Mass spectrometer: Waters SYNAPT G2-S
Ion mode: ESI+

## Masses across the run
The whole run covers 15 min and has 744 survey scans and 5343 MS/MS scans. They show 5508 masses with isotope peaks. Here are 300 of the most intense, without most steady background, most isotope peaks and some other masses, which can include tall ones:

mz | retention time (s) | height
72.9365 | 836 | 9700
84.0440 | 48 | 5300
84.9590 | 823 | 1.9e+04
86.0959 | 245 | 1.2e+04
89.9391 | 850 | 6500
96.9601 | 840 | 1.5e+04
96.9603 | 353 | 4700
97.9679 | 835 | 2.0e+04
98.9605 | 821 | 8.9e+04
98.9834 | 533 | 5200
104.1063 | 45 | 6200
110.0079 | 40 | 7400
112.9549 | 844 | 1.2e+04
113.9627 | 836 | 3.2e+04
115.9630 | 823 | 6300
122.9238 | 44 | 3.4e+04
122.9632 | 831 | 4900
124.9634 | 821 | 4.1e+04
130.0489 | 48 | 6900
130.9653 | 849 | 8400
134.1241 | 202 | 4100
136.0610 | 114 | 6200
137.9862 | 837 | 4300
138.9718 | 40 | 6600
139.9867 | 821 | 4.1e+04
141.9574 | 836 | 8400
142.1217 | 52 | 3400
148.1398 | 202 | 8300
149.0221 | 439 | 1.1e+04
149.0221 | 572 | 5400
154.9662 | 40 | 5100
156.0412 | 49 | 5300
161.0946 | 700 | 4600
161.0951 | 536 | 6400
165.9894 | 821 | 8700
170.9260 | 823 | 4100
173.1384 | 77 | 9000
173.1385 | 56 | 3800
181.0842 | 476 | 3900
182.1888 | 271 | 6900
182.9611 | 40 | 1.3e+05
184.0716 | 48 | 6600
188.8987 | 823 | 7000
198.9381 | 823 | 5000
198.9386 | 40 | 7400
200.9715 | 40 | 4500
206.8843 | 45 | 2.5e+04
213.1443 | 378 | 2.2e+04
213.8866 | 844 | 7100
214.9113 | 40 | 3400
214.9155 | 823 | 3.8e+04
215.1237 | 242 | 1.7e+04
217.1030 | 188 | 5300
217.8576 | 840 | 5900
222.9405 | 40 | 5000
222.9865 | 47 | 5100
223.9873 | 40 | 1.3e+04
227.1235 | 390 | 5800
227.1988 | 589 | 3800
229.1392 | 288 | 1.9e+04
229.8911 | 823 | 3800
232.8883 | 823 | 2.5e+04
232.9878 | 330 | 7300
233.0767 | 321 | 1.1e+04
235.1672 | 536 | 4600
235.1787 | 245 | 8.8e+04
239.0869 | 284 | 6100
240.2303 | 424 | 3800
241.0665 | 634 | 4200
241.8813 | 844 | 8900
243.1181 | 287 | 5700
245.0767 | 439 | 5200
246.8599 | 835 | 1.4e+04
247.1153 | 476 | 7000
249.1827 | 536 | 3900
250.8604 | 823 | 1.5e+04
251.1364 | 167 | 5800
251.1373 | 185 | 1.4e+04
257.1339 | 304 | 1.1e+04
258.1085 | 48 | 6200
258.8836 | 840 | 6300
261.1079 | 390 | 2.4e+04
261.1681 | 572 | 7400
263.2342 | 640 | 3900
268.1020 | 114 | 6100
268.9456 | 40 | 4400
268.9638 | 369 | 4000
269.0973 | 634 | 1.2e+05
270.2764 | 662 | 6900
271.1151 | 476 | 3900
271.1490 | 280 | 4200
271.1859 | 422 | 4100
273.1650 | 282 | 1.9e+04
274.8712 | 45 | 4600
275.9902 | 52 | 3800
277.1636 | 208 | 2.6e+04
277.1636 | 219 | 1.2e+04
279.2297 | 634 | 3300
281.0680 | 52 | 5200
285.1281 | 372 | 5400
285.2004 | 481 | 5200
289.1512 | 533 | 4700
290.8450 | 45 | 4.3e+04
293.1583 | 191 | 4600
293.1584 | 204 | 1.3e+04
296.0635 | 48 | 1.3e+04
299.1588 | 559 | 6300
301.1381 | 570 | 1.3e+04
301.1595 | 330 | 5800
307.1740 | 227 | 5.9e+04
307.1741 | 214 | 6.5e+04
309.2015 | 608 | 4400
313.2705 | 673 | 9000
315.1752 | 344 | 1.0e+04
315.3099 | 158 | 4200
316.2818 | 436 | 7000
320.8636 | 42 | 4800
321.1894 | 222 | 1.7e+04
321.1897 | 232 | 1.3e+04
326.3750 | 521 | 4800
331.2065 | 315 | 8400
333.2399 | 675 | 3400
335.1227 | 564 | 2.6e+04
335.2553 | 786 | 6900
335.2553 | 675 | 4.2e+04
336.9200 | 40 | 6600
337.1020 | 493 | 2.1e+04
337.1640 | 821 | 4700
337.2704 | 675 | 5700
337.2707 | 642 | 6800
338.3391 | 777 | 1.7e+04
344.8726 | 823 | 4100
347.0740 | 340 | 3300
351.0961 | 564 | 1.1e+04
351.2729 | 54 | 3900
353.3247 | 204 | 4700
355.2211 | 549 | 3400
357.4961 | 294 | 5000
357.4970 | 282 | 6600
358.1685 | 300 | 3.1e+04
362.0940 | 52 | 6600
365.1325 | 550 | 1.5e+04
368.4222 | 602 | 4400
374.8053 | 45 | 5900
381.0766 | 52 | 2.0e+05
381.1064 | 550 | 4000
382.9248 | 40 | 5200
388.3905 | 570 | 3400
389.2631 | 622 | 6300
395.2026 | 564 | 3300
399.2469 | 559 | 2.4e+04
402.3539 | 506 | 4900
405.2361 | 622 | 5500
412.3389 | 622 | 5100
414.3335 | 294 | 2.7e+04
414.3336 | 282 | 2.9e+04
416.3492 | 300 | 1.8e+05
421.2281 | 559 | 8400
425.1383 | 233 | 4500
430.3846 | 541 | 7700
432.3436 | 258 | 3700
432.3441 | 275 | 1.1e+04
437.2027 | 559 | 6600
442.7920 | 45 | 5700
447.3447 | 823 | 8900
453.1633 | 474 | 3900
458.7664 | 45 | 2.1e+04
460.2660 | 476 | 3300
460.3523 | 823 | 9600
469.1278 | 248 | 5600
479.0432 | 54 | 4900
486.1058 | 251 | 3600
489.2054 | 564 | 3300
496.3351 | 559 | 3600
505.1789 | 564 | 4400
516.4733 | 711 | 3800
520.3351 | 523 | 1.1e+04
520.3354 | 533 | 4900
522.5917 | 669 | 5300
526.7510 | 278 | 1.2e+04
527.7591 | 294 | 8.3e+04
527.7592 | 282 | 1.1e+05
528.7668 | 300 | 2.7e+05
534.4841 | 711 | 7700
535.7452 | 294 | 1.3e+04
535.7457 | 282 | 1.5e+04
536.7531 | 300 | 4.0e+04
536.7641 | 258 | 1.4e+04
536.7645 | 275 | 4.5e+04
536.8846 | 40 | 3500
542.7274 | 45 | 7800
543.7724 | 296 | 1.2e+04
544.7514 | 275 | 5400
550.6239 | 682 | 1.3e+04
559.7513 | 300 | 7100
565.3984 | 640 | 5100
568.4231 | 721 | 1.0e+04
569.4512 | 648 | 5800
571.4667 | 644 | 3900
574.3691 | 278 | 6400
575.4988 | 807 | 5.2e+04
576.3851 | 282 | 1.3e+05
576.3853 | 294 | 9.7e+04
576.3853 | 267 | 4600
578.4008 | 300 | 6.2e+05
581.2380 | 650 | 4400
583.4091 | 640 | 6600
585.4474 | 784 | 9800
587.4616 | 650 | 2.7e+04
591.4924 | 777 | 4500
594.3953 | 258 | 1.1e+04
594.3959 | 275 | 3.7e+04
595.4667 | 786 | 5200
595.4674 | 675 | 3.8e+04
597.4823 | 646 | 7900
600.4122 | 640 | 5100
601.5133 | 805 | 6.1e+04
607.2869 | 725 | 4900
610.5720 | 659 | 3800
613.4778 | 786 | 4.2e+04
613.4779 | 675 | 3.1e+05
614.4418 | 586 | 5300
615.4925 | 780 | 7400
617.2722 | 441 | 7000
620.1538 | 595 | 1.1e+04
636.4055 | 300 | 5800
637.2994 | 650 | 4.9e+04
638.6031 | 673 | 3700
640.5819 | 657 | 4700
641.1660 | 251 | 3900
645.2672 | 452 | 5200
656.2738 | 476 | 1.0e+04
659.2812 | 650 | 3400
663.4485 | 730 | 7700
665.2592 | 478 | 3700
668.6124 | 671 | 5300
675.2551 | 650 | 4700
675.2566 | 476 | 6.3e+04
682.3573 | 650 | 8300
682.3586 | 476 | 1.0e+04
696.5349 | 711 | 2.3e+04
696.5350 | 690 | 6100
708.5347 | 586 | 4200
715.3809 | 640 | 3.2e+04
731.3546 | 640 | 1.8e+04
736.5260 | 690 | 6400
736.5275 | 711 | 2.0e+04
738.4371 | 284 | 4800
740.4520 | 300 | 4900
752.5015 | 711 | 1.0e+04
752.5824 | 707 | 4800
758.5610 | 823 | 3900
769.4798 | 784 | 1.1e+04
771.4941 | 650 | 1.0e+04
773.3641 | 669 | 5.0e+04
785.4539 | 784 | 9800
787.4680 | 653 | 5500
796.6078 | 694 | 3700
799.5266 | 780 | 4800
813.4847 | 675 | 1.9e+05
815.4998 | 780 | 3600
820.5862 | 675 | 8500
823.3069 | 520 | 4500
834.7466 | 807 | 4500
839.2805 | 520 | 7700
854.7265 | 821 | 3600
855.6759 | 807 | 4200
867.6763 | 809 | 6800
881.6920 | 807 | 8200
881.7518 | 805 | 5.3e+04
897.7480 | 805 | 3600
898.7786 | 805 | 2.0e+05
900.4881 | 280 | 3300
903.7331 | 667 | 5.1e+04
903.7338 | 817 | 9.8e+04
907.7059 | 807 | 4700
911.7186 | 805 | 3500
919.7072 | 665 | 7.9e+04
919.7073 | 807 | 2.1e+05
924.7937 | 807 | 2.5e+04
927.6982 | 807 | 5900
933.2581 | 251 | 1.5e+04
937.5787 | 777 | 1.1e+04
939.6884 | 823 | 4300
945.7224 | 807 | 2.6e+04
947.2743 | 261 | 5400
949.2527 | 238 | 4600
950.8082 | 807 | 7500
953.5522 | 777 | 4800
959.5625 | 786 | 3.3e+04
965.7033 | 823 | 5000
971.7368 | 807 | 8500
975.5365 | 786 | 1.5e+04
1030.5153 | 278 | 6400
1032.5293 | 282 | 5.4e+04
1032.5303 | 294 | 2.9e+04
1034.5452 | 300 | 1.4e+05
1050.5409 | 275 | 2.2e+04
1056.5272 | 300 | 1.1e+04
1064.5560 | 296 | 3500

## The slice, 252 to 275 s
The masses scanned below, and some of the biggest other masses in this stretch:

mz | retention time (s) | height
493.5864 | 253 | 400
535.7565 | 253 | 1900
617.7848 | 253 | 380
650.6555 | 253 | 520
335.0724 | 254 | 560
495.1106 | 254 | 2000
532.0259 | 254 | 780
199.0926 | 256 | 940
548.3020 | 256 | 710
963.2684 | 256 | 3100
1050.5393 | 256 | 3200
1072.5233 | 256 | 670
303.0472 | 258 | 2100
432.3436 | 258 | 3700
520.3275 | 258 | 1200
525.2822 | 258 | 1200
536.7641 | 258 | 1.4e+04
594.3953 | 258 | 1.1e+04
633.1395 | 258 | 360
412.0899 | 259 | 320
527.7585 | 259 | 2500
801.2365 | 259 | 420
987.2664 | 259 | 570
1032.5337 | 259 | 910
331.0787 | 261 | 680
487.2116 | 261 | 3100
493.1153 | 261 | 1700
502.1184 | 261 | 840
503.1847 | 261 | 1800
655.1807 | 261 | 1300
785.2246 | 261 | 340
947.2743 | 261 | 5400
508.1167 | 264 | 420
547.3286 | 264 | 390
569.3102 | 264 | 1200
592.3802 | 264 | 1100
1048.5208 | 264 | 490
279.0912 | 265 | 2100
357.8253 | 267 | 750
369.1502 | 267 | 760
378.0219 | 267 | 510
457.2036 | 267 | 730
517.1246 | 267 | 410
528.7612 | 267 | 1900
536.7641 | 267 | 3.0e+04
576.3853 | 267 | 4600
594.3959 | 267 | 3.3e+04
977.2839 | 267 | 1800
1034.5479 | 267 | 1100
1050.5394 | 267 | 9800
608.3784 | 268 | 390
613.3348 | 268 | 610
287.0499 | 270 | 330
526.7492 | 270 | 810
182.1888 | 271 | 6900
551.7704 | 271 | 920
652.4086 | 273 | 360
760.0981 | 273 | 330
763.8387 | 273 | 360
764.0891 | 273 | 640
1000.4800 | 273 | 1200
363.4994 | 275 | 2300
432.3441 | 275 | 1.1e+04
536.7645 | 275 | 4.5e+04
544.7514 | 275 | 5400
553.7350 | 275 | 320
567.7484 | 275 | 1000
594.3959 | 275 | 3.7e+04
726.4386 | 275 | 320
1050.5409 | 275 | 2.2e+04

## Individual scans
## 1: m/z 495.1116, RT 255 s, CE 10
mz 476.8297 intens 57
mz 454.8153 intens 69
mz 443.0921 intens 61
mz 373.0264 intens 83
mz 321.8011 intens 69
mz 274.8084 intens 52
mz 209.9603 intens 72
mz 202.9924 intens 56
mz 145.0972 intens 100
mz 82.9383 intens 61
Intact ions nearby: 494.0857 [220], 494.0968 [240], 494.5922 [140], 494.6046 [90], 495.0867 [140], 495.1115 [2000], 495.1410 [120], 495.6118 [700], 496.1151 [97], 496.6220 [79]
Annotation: Likely multiply charged ion. Another ion of the same compound would help confirm this.

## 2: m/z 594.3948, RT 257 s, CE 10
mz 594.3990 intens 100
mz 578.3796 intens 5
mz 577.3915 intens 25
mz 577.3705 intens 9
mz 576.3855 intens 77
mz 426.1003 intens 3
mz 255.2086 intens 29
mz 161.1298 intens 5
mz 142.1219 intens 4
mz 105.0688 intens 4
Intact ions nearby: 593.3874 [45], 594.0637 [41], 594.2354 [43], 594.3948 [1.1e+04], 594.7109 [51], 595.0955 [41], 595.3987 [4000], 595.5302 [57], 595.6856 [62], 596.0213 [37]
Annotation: Best ion formula, uncertain: C33H56NO8+.
Fragment ions:
  m/z 594.3990 C33H56NO8+ precursor
  m/z 577.3705 C33H53O8+ loss of NH3
  m/z 576.3855 C33H54NO7+ loss of H2O
  m/z 255.2086 C19H27+
  m/z 142.1219 C8H16NO+
  m/z 105.0688 C8H9+

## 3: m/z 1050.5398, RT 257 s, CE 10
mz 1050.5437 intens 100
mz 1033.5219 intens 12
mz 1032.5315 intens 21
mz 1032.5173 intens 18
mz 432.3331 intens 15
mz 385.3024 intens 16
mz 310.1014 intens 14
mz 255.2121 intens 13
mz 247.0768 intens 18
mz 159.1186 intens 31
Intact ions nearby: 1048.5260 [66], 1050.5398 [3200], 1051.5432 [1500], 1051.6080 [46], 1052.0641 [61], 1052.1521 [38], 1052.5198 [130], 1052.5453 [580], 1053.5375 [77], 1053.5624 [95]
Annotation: Best ion formula, uncertain: C50H84NO22+. A better scan would help confirm this.

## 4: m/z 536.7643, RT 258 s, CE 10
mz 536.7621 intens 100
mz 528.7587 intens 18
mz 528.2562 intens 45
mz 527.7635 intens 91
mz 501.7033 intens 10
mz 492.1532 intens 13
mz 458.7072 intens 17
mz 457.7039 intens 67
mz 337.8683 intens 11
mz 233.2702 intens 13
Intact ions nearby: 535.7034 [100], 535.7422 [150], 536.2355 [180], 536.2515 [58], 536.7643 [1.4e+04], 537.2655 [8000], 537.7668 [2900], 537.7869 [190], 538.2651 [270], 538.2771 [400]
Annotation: Likely multiply charged ion. Another ion of the same compound would help confirm this.

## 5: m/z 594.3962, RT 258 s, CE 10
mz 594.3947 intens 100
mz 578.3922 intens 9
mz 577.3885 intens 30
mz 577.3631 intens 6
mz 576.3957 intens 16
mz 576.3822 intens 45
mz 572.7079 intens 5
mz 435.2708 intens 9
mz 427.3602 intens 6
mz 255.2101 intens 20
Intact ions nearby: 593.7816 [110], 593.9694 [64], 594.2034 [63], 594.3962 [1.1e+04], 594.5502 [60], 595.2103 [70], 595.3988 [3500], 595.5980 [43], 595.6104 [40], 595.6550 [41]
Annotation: Best ion formula, uncertain: C33H56NO8+. A better scan would help confirm this.

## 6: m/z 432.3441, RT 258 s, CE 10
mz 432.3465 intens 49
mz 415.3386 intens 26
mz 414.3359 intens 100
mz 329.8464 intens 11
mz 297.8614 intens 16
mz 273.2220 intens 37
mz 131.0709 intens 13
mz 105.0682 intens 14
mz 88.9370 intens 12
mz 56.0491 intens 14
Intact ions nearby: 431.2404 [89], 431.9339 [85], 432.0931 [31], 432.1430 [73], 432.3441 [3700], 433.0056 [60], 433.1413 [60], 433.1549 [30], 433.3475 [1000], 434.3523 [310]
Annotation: Best ion formula, uncertain: C27H46NO3+.
Fragment ions:
  m/z 432.3465 C27H46NO3+ precursor
  m/z 414.3359 C27H44NO2+ loss of H2O
  m/z 273.2220 C19H29O+
  m/z 56.0491 C3H6N+

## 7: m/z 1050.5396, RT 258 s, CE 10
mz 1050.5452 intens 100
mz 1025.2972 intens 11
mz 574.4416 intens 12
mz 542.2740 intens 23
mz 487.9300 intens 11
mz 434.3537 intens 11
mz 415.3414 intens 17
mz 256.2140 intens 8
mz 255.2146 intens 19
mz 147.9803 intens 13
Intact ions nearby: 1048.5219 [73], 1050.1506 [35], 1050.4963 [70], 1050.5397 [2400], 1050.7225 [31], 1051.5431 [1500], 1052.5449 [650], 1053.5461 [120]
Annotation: Best ion formula, uncertain: C50H84NO22+. A better scan would help confirm this.

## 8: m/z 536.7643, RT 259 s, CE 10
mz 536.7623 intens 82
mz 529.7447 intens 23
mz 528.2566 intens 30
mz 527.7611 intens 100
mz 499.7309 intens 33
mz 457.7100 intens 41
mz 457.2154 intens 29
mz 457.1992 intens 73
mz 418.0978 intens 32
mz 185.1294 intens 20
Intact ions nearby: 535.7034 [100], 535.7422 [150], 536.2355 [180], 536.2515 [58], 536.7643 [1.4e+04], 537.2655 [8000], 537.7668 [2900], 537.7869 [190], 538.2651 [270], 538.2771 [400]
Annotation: Likely multiply charged ion. Another ion of the same compound would help confirm this.

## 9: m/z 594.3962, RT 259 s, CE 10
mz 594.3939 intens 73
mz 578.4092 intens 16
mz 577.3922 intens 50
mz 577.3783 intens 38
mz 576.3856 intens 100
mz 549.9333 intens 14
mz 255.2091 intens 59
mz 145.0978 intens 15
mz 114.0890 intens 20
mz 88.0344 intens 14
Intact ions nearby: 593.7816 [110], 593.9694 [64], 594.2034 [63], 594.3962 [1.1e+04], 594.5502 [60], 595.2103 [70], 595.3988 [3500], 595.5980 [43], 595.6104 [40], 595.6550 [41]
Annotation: Best ion formula, uncertain: C33H56NO8+. A better scan would help confirm this.
Fragment ions:
  m/z 594.3939 C33H56NO8+ precursor
  m/z 577.3922 C33H55NO7+•
  m/z 576.3856 C33H54NO7+ loss of H2O
  m/z 255.2091 C19H27+

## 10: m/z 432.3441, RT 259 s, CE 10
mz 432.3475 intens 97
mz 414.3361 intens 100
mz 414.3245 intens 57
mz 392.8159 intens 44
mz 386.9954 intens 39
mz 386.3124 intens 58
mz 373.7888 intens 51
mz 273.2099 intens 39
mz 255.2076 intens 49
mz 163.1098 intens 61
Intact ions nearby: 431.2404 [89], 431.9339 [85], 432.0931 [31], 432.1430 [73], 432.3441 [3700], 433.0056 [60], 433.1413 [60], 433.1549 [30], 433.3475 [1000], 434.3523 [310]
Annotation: Best ion formula, uncertain: C27H46NO3+. A better scan would help confirm this. Some main peaks are unassigned, so the spectrum may be mixed.

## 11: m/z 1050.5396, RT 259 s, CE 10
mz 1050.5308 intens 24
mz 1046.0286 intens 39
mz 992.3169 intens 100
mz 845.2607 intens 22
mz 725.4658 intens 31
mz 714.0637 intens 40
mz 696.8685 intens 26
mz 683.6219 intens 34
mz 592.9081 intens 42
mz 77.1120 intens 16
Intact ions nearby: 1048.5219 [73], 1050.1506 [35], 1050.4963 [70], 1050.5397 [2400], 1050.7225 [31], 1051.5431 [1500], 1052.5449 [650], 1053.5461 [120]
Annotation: Best ion formula, uncertain: C50H84NO22+. A better scan would help confirm this. Some main peaks are unassigned, so the spectrum may be mixed.

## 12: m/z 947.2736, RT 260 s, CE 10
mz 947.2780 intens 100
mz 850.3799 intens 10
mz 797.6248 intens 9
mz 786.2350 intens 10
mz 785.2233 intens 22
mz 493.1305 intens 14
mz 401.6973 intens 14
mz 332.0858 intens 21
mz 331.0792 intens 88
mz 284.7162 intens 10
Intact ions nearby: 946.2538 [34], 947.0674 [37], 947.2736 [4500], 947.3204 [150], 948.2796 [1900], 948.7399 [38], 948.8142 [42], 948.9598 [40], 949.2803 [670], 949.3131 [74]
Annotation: Tentatively Malvidin-3-(p-coumaroyl)-rutinoside-5-glucoside, COc1cc(-c2[o+]c3cc(O)cc(OC4OC(CO)C(O)C(O)C4O)c3cc2OC2OC(COC3OC(C)C(OC(=O)C=Cc4ccc(O)cc4)C(O)C3O)C(O)C(O)C2O)cc(OC)c1O or a related isomer (C44H51O23, [M]+).
Candidates, with the chance of each:
  Malvidin-3-(p-coumaroyl)-rutinoside-5-glucoside, COc1cc(-c2[o+]c3cc(O)cc(OC4OC(CO)C(O)C(O)C4O)c3cc2OC2OC(COC3OC(C)C(OC(=O)C=Cc4ccc(O)cc4)C(O)C3O)C(O)C(O)C2O)cc(OC)c1O as [M]+ (0.38)
  COc1cc(-c2[o+]c3cc(O)cc(OC4OC(CO)C(O)C(O)C4O)c3cc2OC2OC(COC3OC(C)C(O)C(O)C3O)C(O)C(OC(=O)C=Cc3ccc(O)cc3)C2O)cc(OC)c1O as [M]+ (0.10)
  COc1cc(-c2oc3cc(=O)cc(OC4OC(CO)C(O)C(O)C4O)c-3cc2OC2OC(COC3OC(C)C(OC(=O)C=Cc4ccc(O)cc4)C(O)C3O)C(O)C(O)C2O)cc(OC)c1O as [M+H]+ (0.06)
  other (0.46)
Fragment ions:
  m/z 947.2780 C44H51O23+ precursor
  m/z 785.2233 C38H41O18+
  m/z 493.1305 C23H25O12+
  m/z 332.0858 C17H16O7+•
  m/z 331.0792 C17H15O7+

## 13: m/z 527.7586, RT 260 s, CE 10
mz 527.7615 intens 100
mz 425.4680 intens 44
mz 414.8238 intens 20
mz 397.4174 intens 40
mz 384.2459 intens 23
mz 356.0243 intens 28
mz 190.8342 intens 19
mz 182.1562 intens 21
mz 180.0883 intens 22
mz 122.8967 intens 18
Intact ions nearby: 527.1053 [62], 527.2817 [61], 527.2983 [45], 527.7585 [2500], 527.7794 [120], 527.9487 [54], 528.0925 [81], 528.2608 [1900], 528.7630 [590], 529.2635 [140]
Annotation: Likely multiply charged ion. Another ion of the same compound would help confirm this. The spectrum may be mixed.

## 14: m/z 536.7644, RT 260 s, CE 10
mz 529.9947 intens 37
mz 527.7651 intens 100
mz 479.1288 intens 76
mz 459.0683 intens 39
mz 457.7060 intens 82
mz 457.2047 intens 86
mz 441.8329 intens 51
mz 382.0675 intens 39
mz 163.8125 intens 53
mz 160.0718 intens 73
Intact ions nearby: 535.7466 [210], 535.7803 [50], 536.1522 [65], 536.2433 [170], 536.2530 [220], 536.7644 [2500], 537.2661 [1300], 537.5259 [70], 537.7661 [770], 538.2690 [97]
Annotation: Likely multiply charged ion. Another ion of the same compound would help confirm this.

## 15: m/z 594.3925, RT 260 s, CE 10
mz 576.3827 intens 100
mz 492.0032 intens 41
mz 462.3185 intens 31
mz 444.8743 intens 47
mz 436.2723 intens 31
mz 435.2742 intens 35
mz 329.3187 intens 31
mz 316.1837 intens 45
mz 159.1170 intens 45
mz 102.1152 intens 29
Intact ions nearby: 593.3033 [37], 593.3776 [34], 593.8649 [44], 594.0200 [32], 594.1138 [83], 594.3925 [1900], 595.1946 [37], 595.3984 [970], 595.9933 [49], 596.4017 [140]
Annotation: Best ion formula, uncertain: C33H56NO8+. A better scan would help confirm this.

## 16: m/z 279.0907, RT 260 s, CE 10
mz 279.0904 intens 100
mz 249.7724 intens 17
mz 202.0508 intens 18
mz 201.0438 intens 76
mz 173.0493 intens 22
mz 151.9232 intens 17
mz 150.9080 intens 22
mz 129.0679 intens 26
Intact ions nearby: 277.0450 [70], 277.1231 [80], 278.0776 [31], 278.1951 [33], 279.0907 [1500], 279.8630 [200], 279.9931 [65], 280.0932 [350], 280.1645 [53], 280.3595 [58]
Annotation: The ion is C18H16OP+. A better scan would help confirm this. Some main peaks are unassigned, so the spectrum may be mixed.

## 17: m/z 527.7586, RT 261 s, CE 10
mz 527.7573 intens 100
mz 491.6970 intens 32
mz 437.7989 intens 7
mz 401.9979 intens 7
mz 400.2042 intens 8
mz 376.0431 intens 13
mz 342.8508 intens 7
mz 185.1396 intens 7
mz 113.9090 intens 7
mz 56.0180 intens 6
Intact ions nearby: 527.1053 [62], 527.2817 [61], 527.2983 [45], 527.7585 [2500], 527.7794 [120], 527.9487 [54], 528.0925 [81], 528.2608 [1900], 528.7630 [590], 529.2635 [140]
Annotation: Likely multiply charged ion. Another ion of the same compound would help confirm this. The spectrum may be mixed.

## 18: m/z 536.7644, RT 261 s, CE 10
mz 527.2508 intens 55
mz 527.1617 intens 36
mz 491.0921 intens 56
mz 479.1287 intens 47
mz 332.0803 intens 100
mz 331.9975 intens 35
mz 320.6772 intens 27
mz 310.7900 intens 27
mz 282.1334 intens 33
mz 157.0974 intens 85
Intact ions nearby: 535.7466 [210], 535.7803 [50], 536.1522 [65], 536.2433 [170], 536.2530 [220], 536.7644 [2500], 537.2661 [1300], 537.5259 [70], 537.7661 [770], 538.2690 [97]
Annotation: Likely multiply charged ion. Another ion of the same compound would help confirm this.

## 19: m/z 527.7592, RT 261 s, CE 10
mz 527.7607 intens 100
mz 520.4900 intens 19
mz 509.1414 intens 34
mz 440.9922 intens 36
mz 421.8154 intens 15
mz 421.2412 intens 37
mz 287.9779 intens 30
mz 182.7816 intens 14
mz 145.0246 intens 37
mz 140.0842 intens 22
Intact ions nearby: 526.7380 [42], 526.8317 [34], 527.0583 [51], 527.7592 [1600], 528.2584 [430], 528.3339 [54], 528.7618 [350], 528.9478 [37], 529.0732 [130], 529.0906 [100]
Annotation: Likely multiply charged ion. Another ion of the same compound would help confirm this.

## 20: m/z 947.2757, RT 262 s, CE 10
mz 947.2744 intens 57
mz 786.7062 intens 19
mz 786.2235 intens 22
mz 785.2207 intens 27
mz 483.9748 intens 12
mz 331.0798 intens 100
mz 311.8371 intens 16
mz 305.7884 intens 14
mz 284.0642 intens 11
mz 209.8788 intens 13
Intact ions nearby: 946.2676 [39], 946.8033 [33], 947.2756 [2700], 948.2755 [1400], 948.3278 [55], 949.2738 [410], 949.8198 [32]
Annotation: Likely formula C44H51O23 ([M]+, ion C44H51O23+).
Fragment ions:
  m/z 947.2744 C44H51O23+ precursor
  m/z 786.2235 C34H42O21+•
  m/z 785.2207 C38H41O18+
  m/z 331.0798 C17H15O7+

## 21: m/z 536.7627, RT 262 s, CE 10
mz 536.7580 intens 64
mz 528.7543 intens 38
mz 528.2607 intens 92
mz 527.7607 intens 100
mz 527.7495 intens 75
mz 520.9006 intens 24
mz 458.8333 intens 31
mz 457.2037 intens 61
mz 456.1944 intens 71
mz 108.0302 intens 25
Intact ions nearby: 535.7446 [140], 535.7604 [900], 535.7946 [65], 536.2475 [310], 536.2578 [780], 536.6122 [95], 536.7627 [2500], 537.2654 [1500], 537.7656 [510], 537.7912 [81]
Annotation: Likely multiply charged ion. Another ion of the same compound would help confirm this. The spectrum may be mixed.

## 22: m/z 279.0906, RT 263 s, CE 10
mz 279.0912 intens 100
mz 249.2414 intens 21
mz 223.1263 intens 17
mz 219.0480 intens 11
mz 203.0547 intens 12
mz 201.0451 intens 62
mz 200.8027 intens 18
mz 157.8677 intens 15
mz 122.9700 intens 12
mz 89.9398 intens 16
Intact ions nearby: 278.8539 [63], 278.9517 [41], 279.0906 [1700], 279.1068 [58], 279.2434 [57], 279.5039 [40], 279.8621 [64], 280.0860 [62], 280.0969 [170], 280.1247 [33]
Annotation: Tentatively Triphenylphosphine oxide, O=P(c1ccccc1)(c1ccccc1)c1ccccc1 (C18H15OP, [M+H]+).

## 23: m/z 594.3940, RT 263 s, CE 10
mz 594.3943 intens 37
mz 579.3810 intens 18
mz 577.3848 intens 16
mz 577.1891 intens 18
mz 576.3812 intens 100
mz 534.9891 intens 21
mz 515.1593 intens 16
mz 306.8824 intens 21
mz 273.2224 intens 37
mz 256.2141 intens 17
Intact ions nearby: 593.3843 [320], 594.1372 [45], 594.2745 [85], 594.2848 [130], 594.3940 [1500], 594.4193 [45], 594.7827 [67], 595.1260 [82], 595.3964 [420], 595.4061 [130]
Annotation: Best ion formula, uncertain: C33H56NO8+. A better scan would help confirm this.

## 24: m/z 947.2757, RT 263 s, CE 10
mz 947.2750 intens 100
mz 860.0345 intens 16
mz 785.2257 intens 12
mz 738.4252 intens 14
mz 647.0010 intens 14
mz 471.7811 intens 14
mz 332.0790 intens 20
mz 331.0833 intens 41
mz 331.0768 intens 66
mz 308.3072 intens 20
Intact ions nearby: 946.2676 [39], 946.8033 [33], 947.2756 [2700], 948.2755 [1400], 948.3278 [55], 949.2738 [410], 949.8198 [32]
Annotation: The ion is C44H51O23+. A better scan would help confirm this.

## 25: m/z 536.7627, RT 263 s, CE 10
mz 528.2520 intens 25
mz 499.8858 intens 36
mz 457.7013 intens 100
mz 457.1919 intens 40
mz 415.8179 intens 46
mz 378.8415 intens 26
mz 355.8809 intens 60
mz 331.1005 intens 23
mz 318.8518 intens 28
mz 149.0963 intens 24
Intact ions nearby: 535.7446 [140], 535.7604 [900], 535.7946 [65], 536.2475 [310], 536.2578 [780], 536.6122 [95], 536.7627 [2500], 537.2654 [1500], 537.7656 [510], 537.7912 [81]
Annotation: Likely multiply charged ion. Another ion of the same compound would help confirm this. The spectrum may be mixed.

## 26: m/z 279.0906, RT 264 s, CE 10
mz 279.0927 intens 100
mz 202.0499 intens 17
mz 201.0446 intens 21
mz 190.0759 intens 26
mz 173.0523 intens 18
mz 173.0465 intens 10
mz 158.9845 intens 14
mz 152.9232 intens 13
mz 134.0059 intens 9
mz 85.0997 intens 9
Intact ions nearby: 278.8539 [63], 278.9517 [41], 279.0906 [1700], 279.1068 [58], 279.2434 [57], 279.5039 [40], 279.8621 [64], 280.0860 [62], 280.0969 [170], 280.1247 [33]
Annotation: The ion is C18H16OP+.

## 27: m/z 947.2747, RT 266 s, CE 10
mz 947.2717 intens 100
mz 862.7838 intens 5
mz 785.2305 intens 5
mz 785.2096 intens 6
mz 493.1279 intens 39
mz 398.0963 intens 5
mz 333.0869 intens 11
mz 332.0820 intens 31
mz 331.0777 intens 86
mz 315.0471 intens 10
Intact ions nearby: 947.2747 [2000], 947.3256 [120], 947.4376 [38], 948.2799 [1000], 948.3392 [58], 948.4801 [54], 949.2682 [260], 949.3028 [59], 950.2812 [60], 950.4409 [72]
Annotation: The ion is C44H51O23+. A better scan would help confirm this.

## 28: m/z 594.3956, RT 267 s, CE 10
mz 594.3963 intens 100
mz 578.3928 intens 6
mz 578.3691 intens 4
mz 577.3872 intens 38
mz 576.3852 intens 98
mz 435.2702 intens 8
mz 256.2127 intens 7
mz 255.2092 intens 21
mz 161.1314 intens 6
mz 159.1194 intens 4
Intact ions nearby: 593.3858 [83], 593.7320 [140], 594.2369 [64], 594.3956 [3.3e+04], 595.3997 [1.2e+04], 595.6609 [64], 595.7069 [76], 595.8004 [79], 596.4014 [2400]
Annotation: Best ion formula, uncertain: C33H56NO8+. A better scan would help confirm this.
Fragment ions:
  m/z 594.3963 C33H56NO8+ precursor
  m/z 578.3691 C32H52NO8+ loss of CH4
  m/z 576.3852 C33H54NO7+ loss of H2O
  m/z 435.2702 C25H39O6+
  m/z 255.2092 C19H27+
  m/z 161.1314 C12H17+

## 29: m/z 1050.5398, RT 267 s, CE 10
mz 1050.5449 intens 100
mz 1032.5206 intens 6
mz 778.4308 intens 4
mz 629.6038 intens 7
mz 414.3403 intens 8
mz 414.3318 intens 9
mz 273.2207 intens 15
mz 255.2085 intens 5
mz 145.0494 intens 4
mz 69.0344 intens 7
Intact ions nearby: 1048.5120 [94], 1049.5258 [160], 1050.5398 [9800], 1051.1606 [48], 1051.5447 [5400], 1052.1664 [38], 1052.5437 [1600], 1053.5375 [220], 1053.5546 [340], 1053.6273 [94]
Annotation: Tentatively Lycoperoside H, CC1CNC2C(C)C3C(CC4C5CCC6CC(OC7OC(CO)C(OC8OC(CO)C(O)C(OC9OCC(O)C(O)C9O)C8OC8OC(CO)C(O)C(O)C8O)C(O)C7O)CCC6(C)C5CCC43C)OC2(O)C1 or a related isomer (C50H83NO22, [M+H]+).

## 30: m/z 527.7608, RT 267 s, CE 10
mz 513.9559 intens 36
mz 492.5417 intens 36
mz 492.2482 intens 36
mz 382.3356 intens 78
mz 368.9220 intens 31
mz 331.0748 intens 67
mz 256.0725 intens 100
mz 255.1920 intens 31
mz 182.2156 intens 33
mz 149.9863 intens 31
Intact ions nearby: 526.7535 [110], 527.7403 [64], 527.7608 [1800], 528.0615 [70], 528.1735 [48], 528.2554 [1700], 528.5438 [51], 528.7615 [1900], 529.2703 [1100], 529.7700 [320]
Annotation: Likely multiply charged ion. Another ion of the same compound would help confirm this. The spectrum may be mixed.

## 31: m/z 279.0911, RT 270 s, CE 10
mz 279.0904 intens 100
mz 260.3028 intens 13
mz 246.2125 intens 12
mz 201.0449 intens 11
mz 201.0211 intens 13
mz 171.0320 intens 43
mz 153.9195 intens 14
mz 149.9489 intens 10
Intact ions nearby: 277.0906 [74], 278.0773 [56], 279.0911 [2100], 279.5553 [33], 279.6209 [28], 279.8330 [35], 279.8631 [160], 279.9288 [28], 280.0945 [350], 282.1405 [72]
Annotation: Best ion formula, uncertain: C18H16OP+.

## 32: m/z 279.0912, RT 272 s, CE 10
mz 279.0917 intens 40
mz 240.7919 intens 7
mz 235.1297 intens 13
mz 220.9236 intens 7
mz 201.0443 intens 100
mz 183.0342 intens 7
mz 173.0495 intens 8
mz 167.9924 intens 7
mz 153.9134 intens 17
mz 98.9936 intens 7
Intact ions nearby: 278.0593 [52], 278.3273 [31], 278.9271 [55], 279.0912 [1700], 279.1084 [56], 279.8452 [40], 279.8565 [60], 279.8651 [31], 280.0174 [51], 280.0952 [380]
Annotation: Tentatively Triphenylphosphine oxide, O=P(c1ccccc1)(c1ccccc1)c1ccccc1 (C18H15OP, [M+H]+). A better scan would help confirm this.
Candidates for C18H15OP [M+H]+, with the chance of each:
  Triphenylphosphine oxide, O=P(c1ccccc1)(c1ccccc1)c1ccccc1 (0.60)
  2-diphenylphosphanylphenol, Oc1ccccc1P(c1ccccc1)c1ccccc1 (0.05)
  5-phenyl-8,9-dihydrobenzo[b]phosphindole 5-oxide, O=P1(c2ccccc2)C2=C(CCC=C2)c2ccccc21 (0.04)
  other (0.31)
Fragment ions:
  m/z 279.0917 C18H16OP+ precursor
  m/z 201.0443 C12H10OP+ loss of C6H6

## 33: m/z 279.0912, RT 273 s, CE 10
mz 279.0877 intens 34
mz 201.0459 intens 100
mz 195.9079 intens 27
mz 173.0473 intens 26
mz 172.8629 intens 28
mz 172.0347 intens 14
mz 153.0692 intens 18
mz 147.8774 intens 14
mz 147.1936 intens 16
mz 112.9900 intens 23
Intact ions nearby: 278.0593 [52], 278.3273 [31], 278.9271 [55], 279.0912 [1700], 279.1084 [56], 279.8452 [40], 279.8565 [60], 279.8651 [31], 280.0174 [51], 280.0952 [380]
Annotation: Tentatively Triphenylphosphine oxide, O=P(c1ccccc1)(c1ccccc1)c1ccccc1 (C18H15OP, [M+H]+). Some main peaks are unassigned, so the spectrum may be mixed.

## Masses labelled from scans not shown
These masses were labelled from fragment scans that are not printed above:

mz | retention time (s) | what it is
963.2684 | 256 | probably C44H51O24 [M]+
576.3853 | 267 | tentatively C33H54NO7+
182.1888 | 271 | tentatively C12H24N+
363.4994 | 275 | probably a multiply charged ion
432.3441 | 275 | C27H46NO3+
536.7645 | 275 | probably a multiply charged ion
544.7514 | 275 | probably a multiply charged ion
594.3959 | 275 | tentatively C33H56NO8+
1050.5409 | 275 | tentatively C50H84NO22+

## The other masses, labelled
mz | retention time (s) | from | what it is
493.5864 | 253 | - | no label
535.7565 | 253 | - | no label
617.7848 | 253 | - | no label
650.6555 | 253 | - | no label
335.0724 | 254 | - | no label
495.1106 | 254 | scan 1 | probably a multiply charged ion
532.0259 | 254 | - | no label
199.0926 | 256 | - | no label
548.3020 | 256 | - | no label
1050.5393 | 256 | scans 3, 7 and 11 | tentatively C50H84NO22+
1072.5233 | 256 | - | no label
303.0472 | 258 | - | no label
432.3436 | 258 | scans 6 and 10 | tentatively C27H46NO3+
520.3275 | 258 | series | likely an ethoxylated polymer, in a series 44.026 Da apart in neutral mass
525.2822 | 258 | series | likely an ethoxylated polymer, in a series 44.026 Da apart in neutral mass
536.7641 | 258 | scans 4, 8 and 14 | probably a multiply charged ion
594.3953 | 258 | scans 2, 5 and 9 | tentatively C33H56NO8+
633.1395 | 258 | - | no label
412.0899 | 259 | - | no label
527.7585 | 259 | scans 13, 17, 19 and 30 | probably a multiply charged ion
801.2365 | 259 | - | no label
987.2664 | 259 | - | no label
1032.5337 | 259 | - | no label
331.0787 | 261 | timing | probably an in-source fragment of the molecule that gives 947.2743 (C44H51O23)
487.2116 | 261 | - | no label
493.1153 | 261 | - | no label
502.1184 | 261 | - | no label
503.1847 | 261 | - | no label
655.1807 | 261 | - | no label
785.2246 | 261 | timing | probably an in-source fragment of the molecule that gives 947.2743 (C44H51O23)
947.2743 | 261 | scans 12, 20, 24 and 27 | tentatively Malvidin-3-(p-coumaroyl)-rutinoside-5-glucoside or an isomer, C44H51O23 [M]+
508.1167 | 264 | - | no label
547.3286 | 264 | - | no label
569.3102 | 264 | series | likely an ethoxylated polymer, in a series 44.026 Da apart in neutral mass
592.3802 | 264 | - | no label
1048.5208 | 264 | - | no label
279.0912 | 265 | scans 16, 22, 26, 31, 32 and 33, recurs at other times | tentatively Triphenylphosphine oxide, C18H15OP [M+H]+, usually a lab contaminant (perhaps background, or a peak's tail)
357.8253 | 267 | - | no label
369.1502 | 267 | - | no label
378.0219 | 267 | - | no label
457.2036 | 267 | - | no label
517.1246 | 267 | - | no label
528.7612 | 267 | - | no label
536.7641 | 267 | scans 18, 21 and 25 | probably a multiply charged ion
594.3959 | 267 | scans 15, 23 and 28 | tentatively C33H56NO8+
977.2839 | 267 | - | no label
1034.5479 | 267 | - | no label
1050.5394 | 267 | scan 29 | tentatively Lycoperoside H or an isomer, C50H83NO22 [M+H]+
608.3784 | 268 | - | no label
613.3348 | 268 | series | likely an ethoxylated polymer, in a series 44.026 Da apart in neutral mass
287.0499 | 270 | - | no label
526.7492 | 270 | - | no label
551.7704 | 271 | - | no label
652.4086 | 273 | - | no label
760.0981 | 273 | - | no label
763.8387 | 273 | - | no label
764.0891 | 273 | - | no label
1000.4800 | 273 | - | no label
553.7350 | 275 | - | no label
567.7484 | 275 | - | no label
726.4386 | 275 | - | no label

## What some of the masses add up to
- At 261 s, 3 masses probably come from one molecule, tentatively Malvidin-3-(p-coumaroyl)-rutinoside-5-glucoside or an isomer (C44H51O23): 947.2743 [M]+, 331.0787 fragment and 785.2246 fragment.